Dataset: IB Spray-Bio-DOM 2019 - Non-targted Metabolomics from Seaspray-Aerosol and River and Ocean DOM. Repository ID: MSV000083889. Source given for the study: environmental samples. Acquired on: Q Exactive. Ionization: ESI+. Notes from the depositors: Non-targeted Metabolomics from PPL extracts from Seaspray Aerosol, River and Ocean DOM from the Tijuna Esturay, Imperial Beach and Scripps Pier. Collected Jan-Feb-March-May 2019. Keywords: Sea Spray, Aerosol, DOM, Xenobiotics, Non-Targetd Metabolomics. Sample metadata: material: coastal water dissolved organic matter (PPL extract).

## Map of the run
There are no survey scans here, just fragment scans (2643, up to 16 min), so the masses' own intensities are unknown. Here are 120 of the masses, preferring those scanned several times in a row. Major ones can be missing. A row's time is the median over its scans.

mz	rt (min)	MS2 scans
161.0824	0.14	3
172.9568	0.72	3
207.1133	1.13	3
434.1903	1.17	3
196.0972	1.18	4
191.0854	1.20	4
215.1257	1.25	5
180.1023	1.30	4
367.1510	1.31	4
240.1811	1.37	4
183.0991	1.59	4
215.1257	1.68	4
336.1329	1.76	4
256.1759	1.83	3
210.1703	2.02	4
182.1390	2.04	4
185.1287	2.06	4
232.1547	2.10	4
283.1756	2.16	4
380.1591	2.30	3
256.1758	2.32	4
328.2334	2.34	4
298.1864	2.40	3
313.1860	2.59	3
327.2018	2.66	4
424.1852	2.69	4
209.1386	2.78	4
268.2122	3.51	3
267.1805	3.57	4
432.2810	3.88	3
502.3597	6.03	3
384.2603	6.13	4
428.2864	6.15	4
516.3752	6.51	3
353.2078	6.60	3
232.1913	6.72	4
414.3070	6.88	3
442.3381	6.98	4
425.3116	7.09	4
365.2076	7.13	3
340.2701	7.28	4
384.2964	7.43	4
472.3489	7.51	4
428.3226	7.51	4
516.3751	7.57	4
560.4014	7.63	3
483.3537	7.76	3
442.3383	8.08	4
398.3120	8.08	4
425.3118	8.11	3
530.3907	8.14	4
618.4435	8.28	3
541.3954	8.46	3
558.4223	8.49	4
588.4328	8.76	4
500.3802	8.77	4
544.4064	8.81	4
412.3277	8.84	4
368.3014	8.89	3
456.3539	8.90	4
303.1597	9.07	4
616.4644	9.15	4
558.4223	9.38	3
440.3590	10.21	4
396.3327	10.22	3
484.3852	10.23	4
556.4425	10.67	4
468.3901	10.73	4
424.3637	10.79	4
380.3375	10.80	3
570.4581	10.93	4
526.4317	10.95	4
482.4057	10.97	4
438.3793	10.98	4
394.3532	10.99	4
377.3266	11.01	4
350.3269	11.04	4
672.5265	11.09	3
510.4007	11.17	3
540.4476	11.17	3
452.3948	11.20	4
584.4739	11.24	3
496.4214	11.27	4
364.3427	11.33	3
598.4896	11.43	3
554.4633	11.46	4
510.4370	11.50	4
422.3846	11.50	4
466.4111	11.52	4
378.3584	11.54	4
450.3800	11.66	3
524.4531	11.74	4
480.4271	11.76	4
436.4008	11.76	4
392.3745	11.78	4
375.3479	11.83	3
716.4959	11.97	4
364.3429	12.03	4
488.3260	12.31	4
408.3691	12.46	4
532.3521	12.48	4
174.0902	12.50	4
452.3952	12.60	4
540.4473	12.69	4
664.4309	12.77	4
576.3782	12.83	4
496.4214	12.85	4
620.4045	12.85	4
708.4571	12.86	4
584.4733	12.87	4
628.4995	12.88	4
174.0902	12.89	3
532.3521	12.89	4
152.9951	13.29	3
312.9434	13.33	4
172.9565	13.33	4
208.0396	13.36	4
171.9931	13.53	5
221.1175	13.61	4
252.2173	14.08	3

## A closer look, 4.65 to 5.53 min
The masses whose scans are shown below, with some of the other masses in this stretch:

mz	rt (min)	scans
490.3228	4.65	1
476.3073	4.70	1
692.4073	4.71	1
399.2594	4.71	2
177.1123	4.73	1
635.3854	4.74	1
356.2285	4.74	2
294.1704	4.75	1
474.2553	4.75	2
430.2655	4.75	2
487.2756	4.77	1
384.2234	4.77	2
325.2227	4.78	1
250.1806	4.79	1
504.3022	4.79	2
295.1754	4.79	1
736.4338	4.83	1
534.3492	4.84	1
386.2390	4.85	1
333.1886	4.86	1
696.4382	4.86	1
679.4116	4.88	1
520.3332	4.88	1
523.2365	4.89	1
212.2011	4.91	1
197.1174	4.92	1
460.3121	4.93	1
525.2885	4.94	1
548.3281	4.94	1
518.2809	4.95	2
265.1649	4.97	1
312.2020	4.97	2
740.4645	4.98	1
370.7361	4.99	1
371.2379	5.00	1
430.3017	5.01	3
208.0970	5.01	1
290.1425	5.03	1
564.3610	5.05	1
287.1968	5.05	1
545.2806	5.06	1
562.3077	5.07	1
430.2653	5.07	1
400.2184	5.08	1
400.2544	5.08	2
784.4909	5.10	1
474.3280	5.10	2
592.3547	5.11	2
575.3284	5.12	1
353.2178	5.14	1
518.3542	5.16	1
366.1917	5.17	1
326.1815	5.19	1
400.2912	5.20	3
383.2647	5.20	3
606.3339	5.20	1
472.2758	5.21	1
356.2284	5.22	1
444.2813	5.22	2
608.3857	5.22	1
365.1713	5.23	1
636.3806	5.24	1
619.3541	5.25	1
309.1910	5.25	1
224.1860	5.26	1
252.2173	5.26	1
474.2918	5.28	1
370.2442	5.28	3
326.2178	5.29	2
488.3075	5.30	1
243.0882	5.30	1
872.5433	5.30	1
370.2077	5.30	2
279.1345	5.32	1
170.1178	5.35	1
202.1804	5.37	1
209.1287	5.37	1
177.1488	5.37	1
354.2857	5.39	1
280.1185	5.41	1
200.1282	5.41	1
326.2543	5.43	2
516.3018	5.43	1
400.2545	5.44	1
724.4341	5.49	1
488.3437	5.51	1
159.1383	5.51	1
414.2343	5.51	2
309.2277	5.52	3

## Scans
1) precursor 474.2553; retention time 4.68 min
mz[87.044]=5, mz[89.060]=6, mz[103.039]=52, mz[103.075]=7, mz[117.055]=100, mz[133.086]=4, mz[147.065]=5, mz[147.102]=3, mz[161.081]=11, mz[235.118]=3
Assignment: Likely COC(=O)COCCOCCOCCOCCOCCOCCOCCOCC(=O)O (C19H36O12, [M+NH4]+). (p = 0.72).
Ranked candidates for C19H36O12 [M+NH4]+: COC(=O)COCCOCCOCCOCCOCCOCCOCCOCC(=O)O: 0.72; not listed: 0.28

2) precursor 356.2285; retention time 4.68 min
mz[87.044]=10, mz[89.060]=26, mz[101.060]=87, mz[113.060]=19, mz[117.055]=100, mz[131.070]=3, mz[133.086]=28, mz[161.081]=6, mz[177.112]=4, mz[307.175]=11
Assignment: Likely formula C15H30O8 ([M+NH4]+, ion C15H34NO8+). (p = 0.97).
Ranked candidates for C15H30O8 [M+NH4]+: COC1COCCOCCOCCOCCOCCOCCO1 (in silico): 0.12; not listed: 0.88

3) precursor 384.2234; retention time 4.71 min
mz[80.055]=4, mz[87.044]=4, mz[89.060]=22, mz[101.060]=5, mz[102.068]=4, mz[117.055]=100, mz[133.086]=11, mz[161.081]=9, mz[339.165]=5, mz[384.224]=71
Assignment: Tentative composition C16H34NO9+. (p = 0.54).
Ranked candidates for C16H30O9 [M+NH4]+: CCOC(=O)CCOCCOCCOCCOCCOCC(=O)OC: 0.30; not listed: 0.70

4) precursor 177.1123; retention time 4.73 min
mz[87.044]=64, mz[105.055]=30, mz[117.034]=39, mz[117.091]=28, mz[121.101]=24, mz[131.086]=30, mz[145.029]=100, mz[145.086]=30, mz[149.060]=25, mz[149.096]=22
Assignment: Neutral losses: CH4O to 145.086, C2H4O2 to 117.091. Tentative composition C8H17O4+.

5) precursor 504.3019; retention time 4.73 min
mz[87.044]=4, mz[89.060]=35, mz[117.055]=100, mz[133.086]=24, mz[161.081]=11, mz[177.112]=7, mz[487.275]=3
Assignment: Likely COC(=O)COCCOCCOCCOCCOCCOCCOCCOCCOCCO (C21H42O12, [M+NH4]+). (p = 0.79). Likely class: Carboxylic acids and derivatives.
Ranked candidates for C21H42O12 [M+NH4]+: COC(=O)COCCOCCOCCOCCOCCOCCOCCOCCOCCO: 0.79; not listed: 0.21

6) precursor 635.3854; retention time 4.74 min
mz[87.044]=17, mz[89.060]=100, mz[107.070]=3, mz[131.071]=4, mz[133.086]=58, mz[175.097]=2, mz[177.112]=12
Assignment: Likely HO-PEG14-OH, OCCOCCOCCOCCOCCOCCOCCOCCOCCOCCOCCOCCOCCOCCO (C28H58O15, [M+H]+). (p = 0.83).
Ranked candidates for C28H58O15 [M+H]+: HO-PEG14-OH, OCCOCCOCCOCCOCCOCCOCCOCCOCCOCCOCCOCCOCCOCCO: 0.83; not listed: 0.17

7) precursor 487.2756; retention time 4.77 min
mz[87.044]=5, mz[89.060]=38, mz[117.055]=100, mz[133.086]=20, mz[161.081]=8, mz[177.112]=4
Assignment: Elutes with scan 5, and together they fit one molecule, C21H42O12, as [M+NH4]+ there and [M+H]+ here. [M+H]+ of C21H42O12; best candidate, uncertain: COC(=O)COCCOCCOCCOCCOCCOCCOCCOCCOCCO. (p = 0.63).
Ranked candidates for C21H42O12 [M+H]+: COC(=O)COCCOCCOCCOCCOCCOCCOCCOCCOCCO: 0.63; O=C(O)CCOCCOCCOCCOCCOCCOCCOCCOCCOCCO: 0.07; not listed: 0.30

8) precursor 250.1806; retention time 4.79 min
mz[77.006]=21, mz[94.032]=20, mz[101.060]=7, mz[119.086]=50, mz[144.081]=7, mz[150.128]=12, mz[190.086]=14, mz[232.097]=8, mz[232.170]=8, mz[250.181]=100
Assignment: Neutral losses: H2O to 232.170. Likely formula C15H23NO2 ([M+H]+, ion C15H24NO2+).

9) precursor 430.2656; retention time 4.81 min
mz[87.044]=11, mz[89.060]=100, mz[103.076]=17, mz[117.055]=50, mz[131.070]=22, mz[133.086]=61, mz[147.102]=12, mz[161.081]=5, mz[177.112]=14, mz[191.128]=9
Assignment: Likely formula C18H36O10 ([M+NH4]+, ion C18H40NO10+). (p = 0.97).
Ranked candidates for C18H36O10 [M+NH4]+: COC(=O)CCOCCOCCOCCOCCOCCOCCOCCO: 0.18; COCCOCCOCCOCCOCCOCCOCCOCCC(=O)O: 0.05; not listed: 0.77

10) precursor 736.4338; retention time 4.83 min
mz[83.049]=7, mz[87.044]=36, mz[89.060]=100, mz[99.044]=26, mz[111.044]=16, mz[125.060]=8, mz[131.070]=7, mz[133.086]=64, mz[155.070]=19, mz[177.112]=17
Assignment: Likely formula C32H62O17 ([M+NH4]+, ion C32H66NO17+). (p = 0.87).
Ranked candidates for C32H62O17 [M+NH4]+: OCCOCCOCCOCCOCCOCCOCCOC1COC2C(OCCOCCOCCOCCOCCOCCO)COC12 (in silico): 0.12; not listed: 0.88

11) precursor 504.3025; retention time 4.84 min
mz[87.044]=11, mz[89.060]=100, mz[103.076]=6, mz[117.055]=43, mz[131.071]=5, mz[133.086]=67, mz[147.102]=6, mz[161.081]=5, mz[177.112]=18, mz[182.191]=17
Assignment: Likely formula C21H42O12 ([M+NH4]+, ion C21H46NO12+). (p = 0.95).
Ranked candidates for C21H42O12 [M+NH4]+: O=C(O)CCOCCOCCOCCOCCOCCOCCOCCOCCOCCO: 0.14; COC(=O)COCCOCCOCCOCCOCCOCCOCCOCCOCCO: 0.07; not listed: 0.79

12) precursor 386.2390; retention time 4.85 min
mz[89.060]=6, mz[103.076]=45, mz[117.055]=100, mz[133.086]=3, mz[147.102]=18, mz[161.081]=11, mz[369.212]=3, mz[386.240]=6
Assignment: [M+NH4]+ of C16H32O9; best candidate, uncertain: COCCOCCOCCOCCOCCOCCOCC(=O)OC. (p = 0.68).
Ranked candidates for C16H32O9 [M+NH4]+: COCCOCCOCCOCCOCCOCCOCC(=O)OC: 0.68; COCCOCCOCCOCCOCCOCCOCCC(=O)O: 0.03; not listed: 0.29

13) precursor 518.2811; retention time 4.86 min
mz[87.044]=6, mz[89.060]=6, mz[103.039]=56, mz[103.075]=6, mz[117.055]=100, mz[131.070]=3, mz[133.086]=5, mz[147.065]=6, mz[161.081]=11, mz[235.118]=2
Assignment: [M+NH4]+ of C21H40O13; best candidate, uncertain: COC(=O)COCCOCCOCCOCCOCCOCCOCCOCCOCC(=O)O. (p = 0.67). Likely class: Carboxylic acids and derivatives.
Ranked candidates for C21H40O13 [M+NH4]+: COC(=O)COCCOCCOCCOCCOCCOCCOCCOCCOCC(=O)O: 0.67; not listed: 0.33

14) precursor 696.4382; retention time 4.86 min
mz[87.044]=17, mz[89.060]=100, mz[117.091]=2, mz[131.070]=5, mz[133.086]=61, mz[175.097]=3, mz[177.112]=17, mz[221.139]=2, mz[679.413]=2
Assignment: Likely HO-PEG15-OH, OCCOCCOCCOCCOCCOCCOCCOCCOCCOCCOCCOCCOCCOCCOCCO (C30H62O16, [M+NH4]+). (p = 0.89).
Ranked candidates for C30H62O16 [M+NH4]+: HO-PEG15-OH, OCCOCCOCCOCCOCCOCCOCCOCCOCCOCCOCCOCCOCCOCCOCCO: 0.89; not listed: 0.11

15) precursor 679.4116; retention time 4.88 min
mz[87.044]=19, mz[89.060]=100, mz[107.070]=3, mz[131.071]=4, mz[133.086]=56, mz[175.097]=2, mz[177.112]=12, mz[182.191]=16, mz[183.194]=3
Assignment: Comes out with scan 14, and together they fit one molecule, C30H62O16, as [M+NH4]+ there and [M+H]+ here. Likely HO-PEG15-OH, OCCOCCOCCOCCOCCOCCOCCOCCOCCOCCOCCOCCOCCOCCOCCO (C30H62O16, [M+H]+). (p = 0.86).
Ranked candidates for C30H62O16 [M+H]+: HO-PEG15-OH, OCCOCCOCCOCCOCCOCCOCCOCCOCCOCCOCCOCCOCCOCCOCCO: 0.86; not listed: 0.14

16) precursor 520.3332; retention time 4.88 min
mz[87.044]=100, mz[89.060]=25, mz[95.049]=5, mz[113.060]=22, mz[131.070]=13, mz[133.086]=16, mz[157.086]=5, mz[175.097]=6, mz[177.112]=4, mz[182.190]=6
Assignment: Likely undecaethylene glycol, OCCOCCOCCOCCOCCOCCOCCOCCOCCOCCOCCO (C22H46O12, [M+NH4]+). (p = 0.71). Likely class: Organooxygen compounds.
Ranked candidates for C22H46O12 [M+NH4]+: undecaethylene glycol, OCCOCCOCCOCCOCCOCCOCCOCCOCCOCCOCCO: 0.71; not listed: 0.29

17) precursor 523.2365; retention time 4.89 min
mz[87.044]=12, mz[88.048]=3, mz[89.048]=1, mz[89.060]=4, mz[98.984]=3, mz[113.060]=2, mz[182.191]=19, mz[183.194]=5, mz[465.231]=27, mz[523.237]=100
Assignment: Appears at about the same time as scan 13, and the two masses fit one molecule, C21H40O13, as [M+NH4]+ there and [M+Na]+ here. [M+Na]+ of C21H40O13; best candidate, uncertain: COC(=O)COCCOCCOCCOCCOCCOCCOCCOCCOCC(=O)O. This ion alone may not settle the call. (p = 0.61)

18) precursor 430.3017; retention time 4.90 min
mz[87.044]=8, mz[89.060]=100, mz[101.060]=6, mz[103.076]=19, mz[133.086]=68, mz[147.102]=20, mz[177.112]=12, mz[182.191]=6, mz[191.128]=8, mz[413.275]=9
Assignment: Likely formula C19H40O9 ([M+NH4]+, ion C19H44NO9+). (p = 0.98) Likely class: Organooxygen compounds.

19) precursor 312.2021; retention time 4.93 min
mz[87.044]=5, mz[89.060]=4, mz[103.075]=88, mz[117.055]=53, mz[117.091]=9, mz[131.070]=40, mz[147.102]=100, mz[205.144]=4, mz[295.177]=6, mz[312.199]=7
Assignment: Likely formula C13H26O7 ([M+NH4]+, ion C13H30NO7+). (p = 0.99).
Ranked candidates for C13H26O7 [M+NH4]+: COCCOCCOCCOCCOCCC(=O)OC: 0.48; COCCOCCOCCOCCOCCOCC=O: 0.04; not listed: 0.48

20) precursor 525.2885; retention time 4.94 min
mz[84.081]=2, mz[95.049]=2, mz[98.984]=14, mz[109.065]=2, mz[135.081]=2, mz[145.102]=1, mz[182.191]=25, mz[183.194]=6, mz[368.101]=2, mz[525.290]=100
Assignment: Appears at about the same time as scan 16, and the two masses fit one molecule, C22H46O12, as [M+NH4]+ there and [M+Na]+ here. So this ion is probably C22H46NaO12+.

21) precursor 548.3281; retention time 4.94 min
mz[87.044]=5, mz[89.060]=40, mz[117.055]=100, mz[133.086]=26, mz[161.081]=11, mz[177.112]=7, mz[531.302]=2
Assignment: Likely COC(=O)COCCOCCOCCOCCOCCOCCOCCOCCOCCOCCO (C23H46O13, [M+NH4]+). (p = 0.73). Likely class: Carboxylic acids and derivatives.
Ranked candidates for C23H46O13 [M+NH4]+: COC(=O)COCCOCCOCCOCCOCCOCCOCCOCCOCCOCCO: 0.73; O=C(O)CCOCCOCCOCCOCCOCCOCCOCCOCCOCCOCCO: 0.04; not listed: 0.23

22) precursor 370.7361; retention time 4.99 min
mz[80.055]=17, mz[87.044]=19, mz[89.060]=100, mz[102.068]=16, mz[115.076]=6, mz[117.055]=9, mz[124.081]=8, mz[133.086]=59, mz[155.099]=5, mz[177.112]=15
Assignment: Small ions: 117.055 C5H9O3+, 115.076 C6H11O2+, 89.060 C4H9O2+, 87.044 C4H7O2+. Often a marker: 89.060 (polyethylene glycol unit); isomers are possible. Formula: undetermined. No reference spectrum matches.

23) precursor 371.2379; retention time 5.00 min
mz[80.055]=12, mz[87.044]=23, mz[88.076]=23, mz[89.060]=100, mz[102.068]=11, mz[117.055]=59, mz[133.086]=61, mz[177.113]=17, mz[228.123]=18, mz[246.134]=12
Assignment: Small ions: 117.055 C5H9O3+, 89.060 C4H9O2+, 88.076 C4H10NO+, 87.044 C4H7O2+. Often a marker: 89.060 (polyethylene glycol unit); isomers are possible. Formula: undetermined. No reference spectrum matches.

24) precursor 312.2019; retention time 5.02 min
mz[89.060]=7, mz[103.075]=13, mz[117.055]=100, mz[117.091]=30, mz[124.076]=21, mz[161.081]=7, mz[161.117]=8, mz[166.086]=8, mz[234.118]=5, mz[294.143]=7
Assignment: The ion is C13H30NO7+. (p = 1.00)

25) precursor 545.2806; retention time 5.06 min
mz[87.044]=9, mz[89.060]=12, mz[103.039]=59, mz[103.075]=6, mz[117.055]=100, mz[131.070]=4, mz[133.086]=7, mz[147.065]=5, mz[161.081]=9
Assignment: [M+H]+ of C23H44O14; best candidate, uncertain: COC(=O)COCCOCCOCCOCCOCCOCCOCCOCCOCCOCC(=O)O. (p = 0.64).
Ranked candidates for C23H44O14 [M+H]+: COC(=O)COCCOCCOCCOCCOCCOCCOCCOCCOCCOCC(=O)O: 0.64; not listed: 0.36

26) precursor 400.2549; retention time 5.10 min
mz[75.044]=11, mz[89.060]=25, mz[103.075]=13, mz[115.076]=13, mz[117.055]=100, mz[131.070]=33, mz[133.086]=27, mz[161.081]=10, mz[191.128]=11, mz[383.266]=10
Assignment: Likely formula C17H34O9 ([M+NH4]+, ion C17H38NO9+). (p = 0.99)

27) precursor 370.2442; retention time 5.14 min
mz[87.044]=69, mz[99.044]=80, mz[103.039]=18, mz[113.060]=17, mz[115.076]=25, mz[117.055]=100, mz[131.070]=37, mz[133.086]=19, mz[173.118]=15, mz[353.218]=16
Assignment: Likely formula C16H32O8 ([M+NH4]+, ion C16H36NO8+). (p = 0.98)

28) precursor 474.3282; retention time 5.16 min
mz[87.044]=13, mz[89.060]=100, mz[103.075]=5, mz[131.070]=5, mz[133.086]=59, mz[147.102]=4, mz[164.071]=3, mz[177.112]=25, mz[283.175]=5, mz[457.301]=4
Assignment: Likely formula C21H44O10 ([M+NH4]+, ion C21H48NO10+). (p = 0.96).
Ranked candidates for C21H44O10 [M+NH4]+: CCOCCOCCOCCOCCOCCOCCOCCOCCOCCOC: 0.12; not listed: 0.88

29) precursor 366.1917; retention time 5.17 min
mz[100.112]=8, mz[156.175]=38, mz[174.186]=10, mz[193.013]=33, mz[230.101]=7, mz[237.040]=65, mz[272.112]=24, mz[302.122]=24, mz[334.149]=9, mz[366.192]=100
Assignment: Tentative composition C19H28NO6+. (p = 0.59)

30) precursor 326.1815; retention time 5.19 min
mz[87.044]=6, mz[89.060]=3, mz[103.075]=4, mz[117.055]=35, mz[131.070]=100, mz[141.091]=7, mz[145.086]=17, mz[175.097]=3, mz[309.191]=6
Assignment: Tentative composition C13H28NO8+. (p = 0.58).
Ranked candidates for C13H24O8 [M+NH4]+: COC(=O)CCOCCOCCOCCOCCC(=O)O: 0.18; COC(=O)COCCOCCOCCOCCOCC=O: 0.05; not listed: 0.77

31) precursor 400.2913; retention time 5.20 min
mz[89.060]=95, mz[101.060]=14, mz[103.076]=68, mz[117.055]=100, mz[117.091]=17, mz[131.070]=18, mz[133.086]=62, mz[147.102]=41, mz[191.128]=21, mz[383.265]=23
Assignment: Likely formula C18H38O8 ([M+NH4]+, ion C18H42NO8+). (p = 0.94)

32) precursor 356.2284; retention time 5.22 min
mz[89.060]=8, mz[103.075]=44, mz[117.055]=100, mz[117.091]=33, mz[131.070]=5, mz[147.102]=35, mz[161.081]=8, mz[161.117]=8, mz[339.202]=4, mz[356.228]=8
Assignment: Likely formula C15H30O8 ([M+NH4]+, ion C15H34NO8+). (p = 0.96).
Ranked candidates for C15H30O8 [M+NH4]+: CCOCCOCCOCCOCCOCCOCC(=O)OC: 0.18; COCCOCCOCCOCCOCCOCCC(=O)OC: 0.09; CCOC(=O)COCCOCCOCCOCCOCCOC: 0.03; not listed: 0.70

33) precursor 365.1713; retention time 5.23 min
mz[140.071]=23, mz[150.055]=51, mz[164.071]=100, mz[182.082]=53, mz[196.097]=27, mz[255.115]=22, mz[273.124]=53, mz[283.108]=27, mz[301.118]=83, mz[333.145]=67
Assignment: Neutral losses: CH4O to 333.145. Likely formula C18H24N2O6 ([M+H]+, ion C18H25N2O6+). (p = 0.77)

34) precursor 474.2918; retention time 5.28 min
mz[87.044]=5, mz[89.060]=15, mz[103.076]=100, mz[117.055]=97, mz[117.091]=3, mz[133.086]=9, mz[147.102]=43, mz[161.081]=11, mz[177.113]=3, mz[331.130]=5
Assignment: [M+NH4]+ of C20H40O11; best candidate, uncertain: COCCOCCOCCOCCOCCOCCOCCOCCOCC(=O)OC. (p = 0.67).
Ranked candidates for C20H40O11 [M+NH4]+: COCCOCCOCCOCCOCCOCCOCCOCCOCC(=O)OC: 0.67; COCCOCCOCCOCCOCCOCCOCCOCCOCCC(=O)O: 0.05; not listed: 0.28

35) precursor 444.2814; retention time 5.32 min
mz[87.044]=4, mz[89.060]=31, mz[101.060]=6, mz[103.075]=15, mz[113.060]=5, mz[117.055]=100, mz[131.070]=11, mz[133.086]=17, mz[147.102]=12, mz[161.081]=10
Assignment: Likely formula C19H38O10 ([M+NH4]+, ion C19H42NO10+). (p = 0.95).
Ranked candidates for C19H38O10 [M+NH4]+: COCCOCCOCCOCCOCCOCCOCCOCCC(=O)OC: 0.11; CCOCCOCCOCCOCCOCCOCCOCCOCC(=O)OC: 0.07; not listed: 0.82

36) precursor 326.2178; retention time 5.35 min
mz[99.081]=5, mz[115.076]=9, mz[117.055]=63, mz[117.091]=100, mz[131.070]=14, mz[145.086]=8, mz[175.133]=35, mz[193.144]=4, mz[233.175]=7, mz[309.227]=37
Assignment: Likely formula C14H28O7 ([M+NH4]+, ion C14H32NO7+). (p = 0.92)

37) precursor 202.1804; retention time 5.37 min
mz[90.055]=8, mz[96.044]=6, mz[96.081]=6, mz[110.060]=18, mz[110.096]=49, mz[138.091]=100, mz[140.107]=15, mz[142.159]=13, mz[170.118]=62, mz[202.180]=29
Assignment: Neutral losses: C2H4O2 to 142.159. Likely formula C11H23NO2 ([M+H]+, ion C11H24NO2+). Some main peaks are unassigned, so the spectrum may be mixed.

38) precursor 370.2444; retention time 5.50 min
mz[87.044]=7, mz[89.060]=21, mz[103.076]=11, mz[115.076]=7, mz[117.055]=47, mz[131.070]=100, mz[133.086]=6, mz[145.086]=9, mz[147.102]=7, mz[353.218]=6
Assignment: Likely formula C16H32O8 ([M+NH4]+, ion C16H36NO8+). (p = 0.96)

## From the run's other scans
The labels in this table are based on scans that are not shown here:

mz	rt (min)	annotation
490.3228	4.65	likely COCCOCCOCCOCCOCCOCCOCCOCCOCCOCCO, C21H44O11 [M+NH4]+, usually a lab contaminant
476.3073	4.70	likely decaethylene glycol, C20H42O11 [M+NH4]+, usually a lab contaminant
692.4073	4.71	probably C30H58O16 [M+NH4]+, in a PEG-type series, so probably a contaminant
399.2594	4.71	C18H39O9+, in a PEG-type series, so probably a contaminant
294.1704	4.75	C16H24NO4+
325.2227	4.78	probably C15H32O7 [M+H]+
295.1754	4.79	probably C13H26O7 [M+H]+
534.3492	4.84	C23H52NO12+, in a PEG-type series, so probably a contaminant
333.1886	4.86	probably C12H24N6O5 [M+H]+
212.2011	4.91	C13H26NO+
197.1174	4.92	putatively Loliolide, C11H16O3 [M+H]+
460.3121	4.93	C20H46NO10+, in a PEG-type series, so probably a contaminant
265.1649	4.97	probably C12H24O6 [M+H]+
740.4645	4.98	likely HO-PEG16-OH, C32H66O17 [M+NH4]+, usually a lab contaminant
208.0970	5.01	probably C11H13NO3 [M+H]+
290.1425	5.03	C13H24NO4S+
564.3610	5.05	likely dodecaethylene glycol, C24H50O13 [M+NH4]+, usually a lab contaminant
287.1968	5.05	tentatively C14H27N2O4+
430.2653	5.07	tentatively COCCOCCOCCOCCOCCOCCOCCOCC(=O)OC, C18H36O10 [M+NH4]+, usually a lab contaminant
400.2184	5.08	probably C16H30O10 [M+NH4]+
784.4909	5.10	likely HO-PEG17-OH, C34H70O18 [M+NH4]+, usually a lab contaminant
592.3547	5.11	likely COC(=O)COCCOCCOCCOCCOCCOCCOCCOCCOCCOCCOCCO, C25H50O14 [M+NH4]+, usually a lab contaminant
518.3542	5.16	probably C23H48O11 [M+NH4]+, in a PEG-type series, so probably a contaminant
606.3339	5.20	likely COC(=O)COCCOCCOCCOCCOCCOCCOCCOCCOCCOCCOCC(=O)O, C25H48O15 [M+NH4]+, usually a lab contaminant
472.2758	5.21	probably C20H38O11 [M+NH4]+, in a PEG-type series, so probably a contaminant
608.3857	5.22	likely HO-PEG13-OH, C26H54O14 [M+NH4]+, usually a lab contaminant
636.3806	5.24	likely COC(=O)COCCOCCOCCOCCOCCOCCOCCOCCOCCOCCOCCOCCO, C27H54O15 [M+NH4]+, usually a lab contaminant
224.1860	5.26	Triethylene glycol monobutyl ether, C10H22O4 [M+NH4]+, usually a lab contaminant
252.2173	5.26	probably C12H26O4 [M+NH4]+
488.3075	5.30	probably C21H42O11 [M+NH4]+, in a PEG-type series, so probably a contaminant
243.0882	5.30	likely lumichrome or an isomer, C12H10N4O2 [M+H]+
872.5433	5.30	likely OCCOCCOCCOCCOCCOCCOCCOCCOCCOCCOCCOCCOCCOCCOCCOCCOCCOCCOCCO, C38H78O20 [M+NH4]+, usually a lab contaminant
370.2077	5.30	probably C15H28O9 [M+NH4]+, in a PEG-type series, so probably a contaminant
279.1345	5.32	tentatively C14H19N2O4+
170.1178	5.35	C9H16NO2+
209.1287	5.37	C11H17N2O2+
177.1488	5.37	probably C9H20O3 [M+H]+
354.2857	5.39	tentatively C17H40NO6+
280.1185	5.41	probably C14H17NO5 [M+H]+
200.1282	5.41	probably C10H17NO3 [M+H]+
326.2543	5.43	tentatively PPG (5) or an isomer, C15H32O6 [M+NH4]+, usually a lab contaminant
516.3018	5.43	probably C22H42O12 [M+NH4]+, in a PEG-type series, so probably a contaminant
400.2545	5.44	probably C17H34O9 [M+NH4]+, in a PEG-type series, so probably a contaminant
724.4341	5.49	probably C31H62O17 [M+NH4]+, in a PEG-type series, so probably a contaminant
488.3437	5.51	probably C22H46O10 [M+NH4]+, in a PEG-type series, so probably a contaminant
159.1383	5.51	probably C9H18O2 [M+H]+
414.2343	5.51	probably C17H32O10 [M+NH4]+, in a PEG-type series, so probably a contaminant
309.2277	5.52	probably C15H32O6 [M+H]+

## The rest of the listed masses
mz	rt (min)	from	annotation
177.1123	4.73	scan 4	tentatively C8H17O4+
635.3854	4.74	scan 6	likely HO-PEG14-OH, C28H58O15 [M+H]+, usually a lab contaminant
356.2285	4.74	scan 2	probably C15H30O8 [M+NH4]+, in a PEG-type series, so probably a contaminant
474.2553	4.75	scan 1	likely COC(=O)COCCOCCOCCOCCOCCOCCOCCOCC(=O)O, C19H36O12 [M+NH4]+, usually a lab contaminant
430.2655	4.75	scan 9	probably C18H36O10 [M+NH4]+, in a PEG-type series, so probably a contaminant
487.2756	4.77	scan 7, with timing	probably [M+H]+ of the molecule that gives 504.3022 (likely COC(=O)COCCOCCOCCOCCOCCOCCOCCOCCOCCO), usually a lab contaminant
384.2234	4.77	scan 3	tentatively C16H34NO9+, in a PEG-type series, so probably a contaminant
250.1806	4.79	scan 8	probably C15H23NO2 [M+H]+
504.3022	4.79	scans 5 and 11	likely COC(=O)COCCOCCOCCOCCOCCOCCOCCOCCOCCO, C21H42O12 [M+NH4]+, usually a lab contaminant
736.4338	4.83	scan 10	probably C32H62O17 [M+NH4]+, in a PEG-type series, so probably a contaminant
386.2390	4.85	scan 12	tentatively COCCOCCOCCOCCOCCOCCOCC(=O)OC, C16H32O9 [M+NH4]+, usually a lab contaminant
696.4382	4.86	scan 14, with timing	probably [M+NH4]+ of the molecule that gives 679.4116 (likely HO-PEG15-OH), usually a lab contaminant
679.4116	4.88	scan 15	likely HO-PEG15-OH, C30H62O16 [M+H]+, usually a lab contaminant
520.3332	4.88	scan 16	likely undecaethylene glycol, C22H46O12 [M+NH4]+, usually a lab contaminant
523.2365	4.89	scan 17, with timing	probably [M+Na]+ of the molecule that gives 518.2809 (tentatively COC(=O)COCCOCCOCCOCCOCCOCCOCCOCCOCC(=O)O), usually a lab contaminant
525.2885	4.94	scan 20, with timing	probably [M+Na]+ of the molecule that gives 520.3332 (likely undecaethylene glycol), usually a lab contaminant
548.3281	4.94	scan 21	likely COC(=O)COCCOCCOCCOCCOCCOCCOCCOCCOCCOCCO, C23H46O13 [M+NH4]+, usually a lab contaminant
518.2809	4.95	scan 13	tentatively COC(=O)COCCOCCOCCOCCOCCOCCOCCOCCOCC(=O)O, C21H40O13 [M+NH4]+, usually a lab contaminant
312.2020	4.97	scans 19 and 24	probably C13H26O7 [M+NH4]+, in a PEG-type series, so probably a contaminant
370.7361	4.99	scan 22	not assigned
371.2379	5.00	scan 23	not assigned
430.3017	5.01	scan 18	probably C19H40O9 [M+NH4]+, in a PEG-type series, so probably a contaminant
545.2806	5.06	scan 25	tentatively COC(=O)COCCOCCOCCOCCOCCOCCOCCOCCOCCOCC(=O)O, C23H44O14 [M+H]+, usually a lab contaminant
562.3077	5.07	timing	probably [M+NH4]+ of the molecule that gives 545.2806 (tentatively COC(=O)COCCOCCOCCOCCOCCOCCOCCOCCOCCOCC(=O)O), usually a lab contaminant
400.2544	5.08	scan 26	probably C17H34O9 [M+NH4]+, in a PEG-type series, so probably a contaminant
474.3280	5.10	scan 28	probably C21H44O10 [M+NH4]+, in a PEG-type series, so probably a contaminant
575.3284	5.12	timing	probably [M+H]+ of the molecule that gives 592.3547 (likely COC(=O)COCCOCCOCCOCCOCCOCCOCCOCCOCCOCCOCCO), usually a lab contaminant
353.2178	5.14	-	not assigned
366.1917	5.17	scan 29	tentatively C19H28NO6+
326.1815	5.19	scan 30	tentatively C13H28NO8+, in a PEG-type series, so probably a contaminant
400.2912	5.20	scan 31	probably C18H38O8 [M+NH4]+, in a PEG-type series, so probably a contaminant
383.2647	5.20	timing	probably [M+H]+ of the molecule that gives 400.2912 (C18H38O8), in a PEG-type series, so probably a contaminant
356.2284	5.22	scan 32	probably C15H30O8 [M+NH4]+, in a PEG-type series, so probably a contaminant
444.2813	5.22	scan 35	probably C19H38O10 [M+NH4]+, in a PEG-type series, so probably a contaminant
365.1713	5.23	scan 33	probably C18H24N2O6 [M+H]+
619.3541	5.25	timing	probably [M+H]+ of the molecule that gives 636.3806 (C27H54O15), usually a lab contaminant
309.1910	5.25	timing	probably [M+H]+ of the molecule that gives 326.2178 (C14H28O7), in a PEG-type series, so probably a contaminant
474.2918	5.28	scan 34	tentatively COCCOCCOCCOCCOCCOCCOCCOCCOCC(=O)OC, C20H40O11 [M+NH4]+, usually a lab contaminant
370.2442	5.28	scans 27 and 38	probably C16H32O8 [M+NH4]+, in a PEG-type series, so probably a contaminant
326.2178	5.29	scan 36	probably C14H28O7 [M+NH4]+, in a PEG-type series, so probably a contaminant
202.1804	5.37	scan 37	probably C11H23NO2 [M+H]+ (the spectrum may be mixed)

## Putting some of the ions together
- At 4.79 min, 2 masses probably come from one molecule, likely COC(=O)COCCOCCOCCOCCOCCOCCOCCOCCOCCO (C21H42O12), usually a lab contaminant: 504.3022 [M+NH4]+ and 487.2756 [M+H]+.
- At 4.88 min, 2 masses probably come from one molecule, likely HO-PEG15-OH (C30H62O16), usually a lab contaminant: 679.4116 [M+H]+ and 696.4382 [M+NH4]+.
- At 4.88 min, 2 masses probably come from one molecule, likely undecaethylene glycol (C22H46O12), usually a lab contaminant: 520.3332 [M+NH4]+ and 525.2885 [M+Na]+.
- At 4.95 min, 2 masses probably come from one molecule, tentatively COC(=O)COCCOCCOCCOCCOCCOCCOCCOCCOCC(=O)O (C21H40O13), usually a lab contaminant: 518.2809 [M+NH4]+ and 523.2365 [M+Na]+.
- At 5.06 min, 2 masses probably come from one molecule, tentatively COC(=O)COCCOCCOCCOCCOCCOCCOCCOCCOCCOCC(=O)O (C23H44O14), usually a lab contaminant: 545.2806 [M+H]+ and 562.3077 [M+NH4]+.
- At 5.11 min, 2 masses probably come from one molecule, likely COC(=O)COCCOCCOCCOCCOCCOCCOCCOCCOCCOCCOCCO (C25H50O14), usually a lab contaminant: 592.3547 [M+NH4]+ and 575.3284 [M+H]+.
- At 5.20 min, 2 masses probably come from one molecule, C18H38O8, in a PEG-type series, so probably a contaminant: 400.2912 [M+NH4]+ and 383.2647 [M+H]+.
- At 5.24 min, 2 masses probably come from one molecule, likely COC(=O)COCCOCCOCCOCCOCCOCCOCCOCCOCCOCCOCCOCCO (C27H54O15), usually a lab contaminant: 636.3806 [M+NH4]+ and 619.3541 [M+H]+.
- At 5.29 min, 2 masses probably come from one molecule, C14H28O7, in a PEG-type series, so probably a contaminant: 326.2178 [M+NH4]+ and 309.1910 [M+H]+.